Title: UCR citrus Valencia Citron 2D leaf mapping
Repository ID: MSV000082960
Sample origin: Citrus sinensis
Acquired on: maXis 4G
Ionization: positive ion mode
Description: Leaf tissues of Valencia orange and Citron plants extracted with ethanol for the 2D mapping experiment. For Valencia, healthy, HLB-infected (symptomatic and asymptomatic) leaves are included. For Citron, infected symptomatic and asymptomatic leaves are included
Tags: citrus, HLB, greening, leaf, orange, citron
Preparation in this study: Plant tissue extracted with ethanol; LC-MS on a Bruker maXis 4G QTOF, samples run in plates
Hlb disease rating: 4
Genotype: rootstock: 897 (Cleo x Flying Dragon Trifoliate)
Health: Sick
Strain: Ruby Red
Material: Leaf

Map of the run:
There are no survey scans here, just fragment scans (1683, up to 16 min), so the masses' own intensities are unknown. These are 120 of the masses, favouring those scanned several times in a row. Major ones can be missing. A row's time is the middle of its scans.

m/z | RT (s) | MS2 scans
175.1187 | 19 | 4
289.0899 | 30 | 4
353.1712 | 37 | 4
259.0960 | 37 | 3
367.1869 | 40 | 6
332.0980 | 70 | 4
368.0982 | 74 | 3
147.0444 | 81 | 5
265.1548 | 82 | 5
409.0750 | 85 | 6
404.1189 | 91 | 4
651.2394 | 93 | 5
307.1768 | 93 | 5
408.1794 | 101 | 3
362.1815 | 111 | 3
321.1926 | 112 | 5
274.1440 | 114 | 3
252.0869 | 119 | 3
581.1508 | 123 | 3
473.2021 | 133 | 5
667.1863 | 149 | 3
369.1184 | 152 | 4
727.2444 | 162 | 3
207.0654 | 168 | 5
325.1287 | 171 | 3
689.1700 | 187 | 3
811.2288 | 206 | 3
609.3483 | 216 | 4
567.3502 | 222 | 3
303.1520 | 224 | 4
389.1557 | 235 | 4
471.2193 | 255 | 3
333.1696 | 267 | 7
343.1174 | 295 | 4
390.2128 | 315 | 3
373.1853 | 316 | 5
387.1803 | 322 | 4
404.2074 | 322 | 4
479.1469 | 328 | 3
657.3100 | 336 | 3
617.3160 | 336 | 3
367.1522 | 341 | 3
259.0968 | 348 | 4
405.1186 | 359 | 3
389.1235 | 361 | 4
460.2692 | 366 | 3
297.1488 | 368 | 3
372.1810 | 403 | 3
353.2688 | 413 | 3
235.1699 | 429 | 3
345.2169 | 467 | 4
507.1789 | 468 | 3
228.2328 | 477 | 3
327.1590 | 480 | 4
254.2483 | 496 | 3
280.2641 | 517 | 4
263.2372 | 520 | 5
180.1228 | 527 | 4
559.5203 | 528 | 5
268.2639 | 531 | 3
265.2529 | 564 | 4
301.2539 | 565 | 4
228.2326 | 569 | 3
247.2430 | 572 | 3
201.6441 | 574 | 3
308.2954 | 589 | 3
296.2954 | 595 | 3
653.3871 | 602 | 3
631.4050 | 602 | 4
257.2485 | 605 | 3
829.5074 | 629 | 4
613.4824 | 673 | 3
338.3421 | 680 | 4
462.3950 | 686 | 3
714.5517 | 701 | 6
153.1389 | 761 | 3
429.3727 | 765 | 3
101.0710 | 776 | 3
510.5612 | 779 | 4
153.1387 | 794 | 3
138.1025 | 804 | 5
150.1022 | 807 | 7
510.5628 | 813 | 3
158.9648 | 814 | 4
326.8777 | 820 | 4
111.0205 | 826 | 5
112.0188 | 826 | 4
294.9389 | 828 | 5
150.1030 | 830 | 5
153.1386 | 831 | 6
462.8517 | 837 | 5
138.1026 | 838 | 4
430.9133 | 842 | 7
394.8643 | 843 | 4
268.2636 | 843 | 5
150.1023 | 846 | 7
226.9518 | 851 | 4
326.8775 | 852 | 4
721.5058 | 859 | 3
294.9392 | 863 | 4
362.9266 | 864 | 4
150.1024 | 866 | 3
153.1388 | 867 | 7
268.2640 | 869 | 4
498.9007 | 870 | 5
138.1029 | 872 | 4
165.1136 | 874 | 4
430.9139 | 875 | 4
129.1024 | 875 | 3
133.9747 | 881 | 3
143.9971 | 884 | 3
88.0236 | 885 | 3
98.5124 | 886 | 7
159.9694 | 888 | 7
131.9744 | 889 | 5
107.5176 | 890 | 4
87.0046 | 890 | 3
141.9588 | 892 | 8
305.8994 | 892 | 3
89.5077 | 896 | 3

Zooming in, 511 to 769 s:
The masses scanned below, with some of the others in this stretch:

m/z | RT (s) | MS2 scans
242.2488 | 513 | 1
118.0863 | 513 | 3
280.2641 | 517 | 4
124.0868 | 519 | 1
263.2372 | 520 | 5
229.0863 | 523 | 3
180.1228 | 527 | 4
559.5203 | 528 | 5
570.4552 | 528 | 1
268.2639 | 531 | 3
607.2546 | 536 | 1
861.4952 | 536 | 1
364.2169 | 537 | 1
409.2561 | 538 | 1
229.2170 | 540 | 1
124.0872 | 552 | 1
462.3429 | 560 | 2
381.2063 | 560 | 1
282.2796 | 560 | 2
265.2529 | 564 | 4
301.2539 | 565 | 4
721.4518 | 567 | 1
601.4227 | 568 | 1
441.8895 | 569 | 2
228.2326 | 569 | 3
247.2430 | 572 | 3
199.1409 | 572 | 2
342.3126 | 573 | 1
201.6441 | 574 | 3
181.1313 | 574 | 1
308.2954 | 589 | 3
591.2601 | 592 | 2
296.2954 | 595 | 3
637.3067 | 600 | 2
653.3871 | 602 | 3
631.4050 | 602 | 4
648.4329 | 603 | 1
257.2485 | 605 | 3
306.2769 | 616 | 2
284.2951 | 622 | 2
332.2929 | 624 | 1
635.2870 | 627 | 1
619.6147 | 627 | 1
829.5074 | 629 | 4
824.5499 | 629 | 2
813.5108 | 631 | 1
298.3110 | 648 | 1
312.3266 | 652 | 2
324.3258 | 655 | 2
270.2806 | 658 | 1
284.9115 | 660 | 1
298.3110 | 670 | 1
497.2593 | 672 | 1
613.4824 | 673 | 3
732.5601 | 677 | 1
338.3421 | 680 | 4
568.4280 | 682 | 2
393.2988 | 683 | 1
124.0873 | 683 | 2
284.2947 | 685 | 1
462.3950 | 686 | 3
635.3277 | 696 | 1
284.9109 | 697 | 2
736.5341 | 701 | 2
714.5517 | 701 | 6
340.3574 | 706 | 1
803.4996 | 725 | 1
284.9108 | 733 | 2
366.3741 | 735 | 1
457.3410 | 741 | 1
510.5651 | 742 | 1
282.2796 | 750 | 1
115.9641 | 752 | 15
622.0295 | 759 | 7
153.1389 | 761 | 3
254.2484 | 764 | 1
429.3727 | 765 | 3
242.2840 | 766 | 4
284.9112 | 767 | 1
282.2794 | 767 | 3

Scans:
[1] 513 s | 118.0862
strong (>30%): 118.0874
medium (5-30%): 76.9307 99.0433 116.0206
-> Composition C5H12NO2+; not identified further.

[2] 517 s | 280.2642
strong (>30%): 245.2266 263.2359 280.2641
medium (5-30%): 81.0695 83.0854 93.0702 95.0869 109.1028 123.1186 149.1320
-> Composition C18H34NO+; not identified further.
Peak assignments:
  m/z 81.0695 C6H9+ (C12H25NO lost)
  m/z 83.0854 C6H11+ (C12H23NO lost)
  m/z 93.0702 C7H9+ (C11H25NO lost)
  m/z 149.1320 C11H17+ (C7H17NO lost)
  m/z 245.2266 C18H29+ (H2O + NH3 lost)
  m/z 263.2359 C18H31O+ (NH3 lost)
  m/z 280.2641 precursor

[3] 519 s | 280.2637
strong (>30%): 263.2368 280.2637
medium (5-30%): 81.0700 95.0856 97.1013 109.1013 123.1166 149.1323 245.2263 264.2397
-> A weak lead: FA 18:2 amide, C18H33NO, [M+H]+.
Peak assignments:
  m/z 81.0700 C6H9+ (C12H25NO lost)
  m/z 95.0856 C7H11+ (C11H23NO lost)
  m/z 97.1013 C7H13+ (C11H21NO lost)
  m/z 109.1013 C8H13+ (C10H21NO lost)
  m/z 123.1166 C9H15+ (C9H19NO lost)
  m/z 149.1323 C11H17+ (C7H17NO lost)
  m/z 245.2263 C18H29+ (H2O + NH3 lost)
  m/z 263.2368 C18H31O+ (NH3 lost)
  m/z 280.2637 precursor

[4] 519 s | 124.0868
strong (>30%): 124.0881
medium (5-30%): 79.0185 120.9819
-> Ion formula probably C6H10N3+. This scan alone may not settle the call.

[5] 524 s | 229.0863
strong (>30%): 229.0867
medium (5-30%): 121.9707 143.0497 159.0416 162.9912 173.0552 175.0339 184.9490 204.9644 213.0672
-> Ion formula probably C14H13O3+.

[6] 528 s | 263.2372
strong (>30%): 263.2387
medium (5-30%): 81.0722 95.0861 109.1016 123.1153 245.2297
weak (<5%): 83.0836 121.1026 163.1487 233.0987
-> Comes out with scan 3, and the two masses fit one molecule, C18H33NO, as [M+H]+ there and [M+H-NH3]+ here. So this ion is probably C18H31O+.

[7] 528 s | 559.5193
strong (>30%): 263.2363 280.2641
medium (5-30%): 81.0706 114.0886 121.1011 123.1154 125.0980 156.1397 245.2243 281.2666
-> Likely the lipid FA 18:2 amide (C18H33NO, [2M+H]+). Another ion of the same compound would help confirm this.
Peak assignments:
  m/z 81.0706 C6H9+
  m/z 121.1011 C9H13+
  m/z 123.1154 C9H15+
  m/z 263.2363 C18H31O+
  m/z 280.2641 C18H34NO+

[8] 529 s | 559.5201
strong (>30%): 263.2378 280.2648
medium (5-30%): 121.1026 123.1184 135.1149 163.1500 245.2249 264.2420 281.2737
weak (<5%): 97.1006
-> Composition C36H67N2O2+; not identified further.
Peak assignments:
  m/z 97.1006 C7H13+
  m/z 245.2249 C18H29+
  m/z 263.2378 C18H31O+
  m/z 280.2648 C18H34NO+

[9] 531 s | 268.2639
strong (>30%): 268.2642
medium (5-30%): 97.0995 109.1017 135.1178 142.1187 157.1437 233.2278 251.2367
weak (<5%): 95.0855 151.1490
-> Ion formula probably C17H34NO+.

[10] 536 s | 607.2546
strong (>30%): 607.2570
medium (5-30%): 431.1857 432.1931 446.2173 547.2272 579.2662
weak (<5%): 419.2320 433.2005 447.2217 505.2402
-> Ion formula probably C35H35N4O6+. This scan alone may not settle the call.
Peak assignments:
  m/z 547.2272 C34H31N2O5+ (CH4N2O lost)
  m/z 607.2570 precursor

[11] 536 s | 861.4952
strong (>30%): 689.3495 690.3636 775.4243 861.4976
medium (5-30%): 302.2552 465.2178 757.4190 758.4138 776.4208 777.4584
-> Unknown.

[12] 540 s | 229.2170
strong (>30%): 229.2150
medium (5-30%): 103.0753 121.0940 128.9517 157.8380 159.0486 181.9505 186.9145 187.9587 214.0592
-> Ion formula probably C14H29O2+. This scan alone may not settle the call.

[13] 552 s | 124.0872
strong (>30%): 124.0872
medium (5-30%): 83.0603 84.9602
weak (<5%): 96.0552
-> Composition C6H10N3+; not identified further.
Peak assignments:
  m/z 83.0603 C4H7N2+ (C2H3N lost)
  m/z 96.0552 C4H6N3+ (C2H4 lost)
  m/z 124.0872 precursor

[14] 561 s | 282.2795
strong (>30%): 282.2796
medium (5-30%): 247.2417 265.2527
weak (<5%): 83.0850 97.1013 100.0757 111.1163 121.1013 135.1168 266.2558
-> Composition C18H36NO+; not identified further.
Peak assignments:
  m/z 83.0850 C6H11+ (C12H25NO lost)
  m/z 97.1013 C7H13+ (C11H23NO lost)
  m/z 100.0757 C5H10NO+ (C13H26 lost)
  m/z 111.1163 C8H15+ (C10H21NO lost)
  m/z 121.1013 C9H13+
  m/z 135.1168 C10H15+
  m/z 247.2417 C18H31+ (H2O + NH3 lost)
  m/z 265.2527 C18H33O+ (NH3 lost)
  m/z 282.2796 precursor

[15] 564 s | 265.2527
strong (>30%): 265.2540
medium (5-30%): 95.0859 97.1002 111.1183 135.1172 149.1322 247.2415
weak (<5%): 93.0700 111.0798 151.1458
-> Composition C18H33O+; not identified further.
Peak assignments:
  m/z 93.0700 C7H9+ (C11H24O lost)
  m/z 95.0859 C7H11+ (C11H22O lost)
  m/z 97.1002 C7H13+ (C11H20O lost)
  m/z 111.0798 C7H11O+ (C11H22 lost)
  m/z 135.1172 C10H15+ (C8H18O lost)
  m/z 149.1322 C11H17+ (C7H16O lost)
  m/z 247.2415 C18H31+ (H2O lost)
  m/z 265.2540 precursor

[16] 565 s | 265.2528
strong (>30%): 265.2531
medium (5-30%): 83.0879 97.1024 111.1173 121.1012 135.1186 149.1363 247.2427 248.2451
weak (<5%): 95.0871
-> Composition C18H33O+; not identified further.
Peak assignments:
  m/z 97.1024 C7H13+ (C11H20O lost)
  m/z 111.1173 C8H15+ (C10H18O lost)
  m/z 121.1012 C9H13+ (C9H20O lost)
  m/z 247.2427 C18H31+ (H2O lost)
  m/z 265.2531 precursor

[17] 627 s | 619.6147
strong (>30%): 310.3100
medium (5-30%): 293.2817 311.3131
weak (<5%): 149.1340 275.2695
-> Composition C40H79N2O2+; not identified further.
Peak assignments:
  m/z 275.2695 C15H35N2O2+
  m/z 293.2817 C20H37O+
  m/z 310.3100 C20H40NO+

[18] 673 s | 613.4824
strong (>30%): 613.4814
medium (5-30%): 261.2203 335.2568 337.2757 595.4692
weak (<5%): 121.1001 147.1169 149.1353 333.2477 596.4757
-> C39H65O5+; most likely C39H64O5 as [M+H]+. No structure assigned.
Peak assignments:
  m/z 121.1001 C9H13+
  m/z 147.1169 C11H15+
  m/z 261.2203 C18H29O+
  m/z 335.2568 C21H35O3+
  m/z 337.2757 C21H37O3+
  m/z 595.4692 C39H63O4+ (H2O lost)
  m/z 613.4814 precursor

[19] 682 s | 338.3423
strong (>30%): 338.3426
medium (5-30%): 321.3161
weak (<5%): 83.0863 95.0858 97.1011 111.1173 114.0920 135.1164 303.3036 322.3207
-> [M+H]+ of FA 22:1 amide, C22H43NO; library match, given at the level the spectrum supports.
Peak assignments:
  m/z 83.0863 C6H11+
  m/z 95.0858 C7H11+
  m/z 97.1011 C7H13+
  m/z 111.1173 C8H15+
  m/z 114.0920 C6H12NO+
  m/z 135.1164 C10H15+
  m/z 303.3036 C22H39+ (H2O + NH3 lost)
  m/z 321.3161 C22H41O+ (NH3 lost)
  m/z 338.3426 precursor

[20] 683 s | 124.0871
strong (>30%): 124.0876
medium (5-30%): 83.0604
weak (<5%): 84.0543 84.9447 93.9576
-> Composition C6H10N3+; not identified further.
Peak assignments:
  m/z 83.0604 C4H7N2+ (C2H3N lost)
  m/z 84.0543 C3H6N3+ (C3H4 lost)
  m/z 124.0876 precursor

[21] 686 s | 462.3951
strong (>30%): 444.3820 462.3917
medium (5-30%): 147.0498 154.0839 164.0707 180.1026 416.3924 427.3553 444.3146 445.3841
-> Composition C29H52NO3+; not identified further.
Peak assignments:
  m/z 164.0707 C9H10NO2+
  m/z 180.1026 C10H14NO2+
  m/z 427.3553 C29H47O2+ (H2O + NH3 lost)
  m/z 444.3820 C29H50NO2+ (H2O lost)
  m/z 462.3917 precursor

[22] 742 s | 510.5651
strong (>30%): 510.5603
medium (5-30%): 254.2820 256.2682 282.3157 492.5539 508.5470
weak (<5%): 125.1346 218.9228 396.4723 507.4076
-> Mass differences fit H2O to 492.5539. Tentative formulas, best first: C34H72NO+, score 0.33.

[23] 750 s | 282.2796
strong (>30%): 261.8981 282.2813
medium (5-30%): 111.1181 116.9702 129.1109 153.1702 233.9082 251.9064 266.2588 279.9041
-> Ion formula probably C18H36NO+. Much of the strong signal is not assigned to this ion.

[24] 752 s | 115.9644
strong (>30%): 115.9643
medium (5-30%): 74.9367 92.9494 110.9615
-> Reads as inorganic or metal-containing ion.

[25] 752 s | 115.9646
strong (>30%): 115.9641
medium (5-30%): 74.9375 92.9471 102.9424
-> Reads as nickel adduct ion (NiC2H4NO+).

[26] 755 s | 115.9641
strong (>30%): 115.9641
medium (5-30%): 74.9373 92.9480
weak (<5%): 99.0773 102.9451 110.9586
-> Reads as inorganic or metal-containing ion.

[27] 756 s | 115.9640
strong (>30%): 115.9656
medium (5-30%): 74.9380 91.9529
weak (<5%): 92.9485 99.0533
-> Reads as inorganic or metal-containing ion. This scan alone may not settle the call.

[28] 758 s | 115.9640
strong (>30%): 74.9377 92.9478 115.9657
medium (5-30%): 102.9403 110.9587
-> Reads as inorganic or metal-containing ion.

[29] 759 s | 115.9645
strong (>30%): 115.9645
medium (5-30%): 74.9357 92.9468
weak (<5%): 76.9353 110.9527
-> Reads as inorganic or metal-containing ion.

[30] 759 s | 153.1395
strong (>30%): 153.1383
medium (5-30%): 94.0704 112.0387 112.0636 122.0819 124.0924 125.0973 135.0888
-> Ion formula probably C9H17N2+. This scan alone may not settle the call.

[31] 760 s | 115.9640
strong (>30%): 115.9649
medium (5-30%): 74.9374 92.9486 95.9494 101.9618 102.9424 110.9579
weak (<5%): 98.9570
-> Reads as inorganic or metal-containing ion.

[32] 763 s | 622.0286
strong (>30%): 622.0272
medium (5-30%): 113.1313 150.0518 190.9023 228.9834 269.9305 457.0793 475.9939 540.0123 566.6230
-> Small ions: 113.1313 C8H17+.

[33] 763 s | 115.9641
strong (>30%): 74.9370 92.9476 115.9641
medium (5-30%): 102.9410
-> Reads as inorganic or metal-containing ion.

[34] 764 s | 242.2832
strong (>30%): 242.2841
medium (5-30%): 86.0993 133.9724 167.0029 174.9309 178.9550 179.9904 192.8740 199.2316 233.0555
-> Ion formula probably C16H36N+. This scan alone may not settle the call.

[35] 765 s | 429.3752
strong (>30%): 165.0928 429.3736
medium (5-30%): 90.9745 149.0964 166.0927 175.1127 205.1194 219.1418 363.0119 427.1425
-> Composition C29H49O2+; not identified further. This scan alone may not settle the call. Much of the strong signal is not assigned to this ion.

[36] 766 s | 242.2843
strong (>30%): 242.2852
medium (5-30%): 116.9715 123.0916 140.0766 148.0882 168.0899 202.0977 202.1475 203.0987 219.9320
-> Ion formula probably C16H36N+.

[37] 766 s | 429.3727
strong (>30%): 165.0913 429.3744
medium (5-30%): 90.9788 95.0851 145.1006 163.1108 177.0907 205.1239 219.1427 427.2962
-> Composition C29H49O2+; not identified further.
Peak assignments:
  m/z 95.0851 C7H11+
  m/z 145.1006 C11H13+
  m/z 163.1108 C11H15O+
  m/z 165.0913 C10H13O2+
  m/z 177.0907 C11H13O2+
  m/z 205.1239 C13H17O2+
  m/z 429.3744 precursor

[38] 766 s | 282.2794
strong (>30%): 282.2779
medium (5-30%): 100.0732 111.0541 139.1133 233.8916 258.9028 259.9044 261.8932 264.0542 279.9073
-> Ion formula probably C18H36NO+.

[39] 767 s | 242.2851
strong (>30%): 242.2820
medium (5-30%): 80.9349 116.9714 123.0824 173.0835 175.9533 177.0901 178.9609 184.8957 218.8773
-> Ion formula probably C16H36N+. This scan alone may not settle the call.

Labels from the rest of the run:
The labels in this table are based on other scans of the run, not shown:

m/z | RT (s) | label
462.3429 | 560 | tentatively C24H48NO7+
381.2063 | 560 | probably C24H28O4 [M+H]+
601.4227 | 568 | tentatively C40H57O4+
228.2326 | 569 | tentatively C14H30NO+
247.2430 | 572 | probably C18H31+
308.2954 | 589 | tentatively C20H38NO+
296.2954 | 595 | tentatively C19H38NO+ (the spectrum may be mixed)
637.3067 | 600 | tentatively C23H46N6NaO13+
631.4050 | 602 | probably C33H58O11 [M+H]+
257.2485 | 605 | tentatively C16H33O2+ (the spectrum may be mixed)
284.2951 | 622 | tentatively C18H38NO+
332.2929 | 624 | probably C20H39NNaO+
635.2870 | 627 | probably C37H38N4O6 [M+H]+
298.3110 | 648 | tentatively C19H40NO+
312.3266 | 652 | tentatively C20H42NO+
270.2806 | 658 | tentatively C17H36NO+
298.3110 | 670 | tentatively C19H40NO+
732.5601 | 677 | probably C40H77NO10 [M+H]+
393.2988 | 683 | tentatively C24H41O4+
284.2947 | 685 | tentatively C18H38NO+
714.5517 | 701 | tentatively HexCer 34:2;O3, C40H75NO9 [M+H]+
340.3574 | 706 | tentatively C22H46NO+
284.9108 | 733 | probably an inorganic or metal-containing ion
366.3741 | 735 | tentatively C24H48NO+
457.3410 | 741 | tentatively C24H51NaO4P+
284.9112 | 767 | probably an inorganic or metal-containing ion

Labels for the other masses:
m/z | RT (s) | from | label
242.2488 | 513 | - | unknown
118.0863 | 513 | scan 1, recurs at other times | probably C5H12NO2+ (perhaps background, or a peak's tail)
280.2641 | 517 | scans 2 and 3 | tentatively FA 18:2 amide, C18H33NO [M+H]+
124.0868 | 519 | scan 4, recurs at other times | tentatively C6H10N3+ (perhaps background, or a peak's tail)
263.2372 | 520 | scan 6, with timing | probably [M+H-NH3]+ of the molecule that gives 280.2641 (tentatively FA 18:2 amide)
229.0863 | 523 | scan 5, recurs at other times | tentatively C14H13O3+ (perhaps background, or a peak's tail)
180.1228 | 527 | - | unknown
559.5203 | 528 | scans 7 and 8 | likely FA 18:2 amide, C18H33NO [2M+H]+
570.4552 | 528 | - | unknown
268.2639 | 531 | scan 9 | tentatively C17H34NO+
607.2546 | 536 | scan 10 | tentatively C35H35N4O6+
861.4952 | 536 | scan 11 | unknown
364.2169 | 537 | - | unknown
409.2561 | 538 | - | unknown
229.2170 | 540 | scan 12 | tentatively C14H29O2+
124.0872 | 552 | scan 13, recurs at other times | C6H10N3+ (perhaps background, or a peak's tail)
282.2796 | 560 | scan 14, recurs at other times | C18H36NO+ (perhaps background, or a peak's tail)
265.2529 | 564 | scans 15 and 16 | C18H33O+
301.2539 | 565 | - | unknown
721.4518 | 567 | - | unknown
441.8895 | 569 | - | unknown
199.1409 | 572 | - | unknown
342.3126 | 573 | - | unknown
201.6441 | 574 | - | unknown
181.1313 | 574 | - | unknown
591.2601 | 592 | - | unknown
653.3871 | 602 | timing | probably [M+Na]+ of the molecule that gives 631.4050 (C33H58O11)
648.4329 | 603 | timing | probably [M+NH4]+ of the molecule that gives 631.4050 (C33H58O11)
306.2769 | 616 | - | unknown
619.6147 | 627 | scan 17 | C40H79N2O2+
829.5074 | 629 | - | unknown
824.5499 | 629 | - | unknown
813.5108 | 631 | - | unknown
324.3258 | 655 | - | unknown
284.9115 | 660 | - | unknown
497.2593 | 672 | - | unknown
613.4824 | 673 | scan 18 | probably C39H64O5 [M+H]+
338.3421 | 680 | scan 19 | putatively FA 22:1 amide, C22H43NO [M+H]+, usually a lab contaminant
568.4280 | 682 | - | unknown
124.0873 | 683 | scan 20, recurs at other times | C6H10N3+ (perhaps background, or a peak's tail)
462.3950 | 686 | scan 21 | C29H52NO3+
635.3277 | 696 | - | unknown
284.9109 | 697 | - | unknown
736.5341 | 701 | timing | probably [M+Na]+ of the molecule that gives 714.5517 (tentatively HexCer 34:2;O3)
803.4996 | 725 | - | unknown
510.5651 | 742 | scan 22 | unknown
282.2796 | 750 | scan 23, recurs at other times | tentatively C18H36NO+ (the spectrum may be mixed) (perhaps background, or a peak's tail)
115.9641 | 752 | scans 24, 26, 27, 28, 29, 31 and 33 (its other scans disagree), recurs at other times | probably an inorganic or metal-containing ion (perhaps background, or a peak's tail)
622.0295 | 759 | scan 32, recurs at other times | unknown (perhaps background, or a peak's tail)
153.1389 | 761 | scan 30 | tentatively C9H17N2+
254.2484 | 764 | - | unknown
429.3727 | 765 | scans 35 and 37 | probably C29H49O2+ (the spectrum may be mixed)
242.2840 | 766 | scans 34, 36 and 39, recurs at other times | tentatively C16H36N+ (perhaps background, or a peak's tail)
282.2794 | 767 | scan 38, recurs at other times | tentatively C18H36NO+ (perhaps background, or a peak's tail)

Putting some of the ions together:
- At 517 s, 2 masses probably come from one molecule, tentatively FA 18:2 amide (C18H33NO): 280.2641 [M+H]+ and 263.2372 [M+H-NH3]+.
- At 602 s, 3 masses probably come from one molecule, C33H58O11: 631.4050 [M+H]+, 653.3871 [M+Na]+ and 648.4329 [M+NH4]+.
- At 701 s, 2 masses probably come from one molecule, tentatively HexCer 34:2;O3 (C40H75NO9): 714.5517 [M+H]+ and 736.5341 [M+Na]+.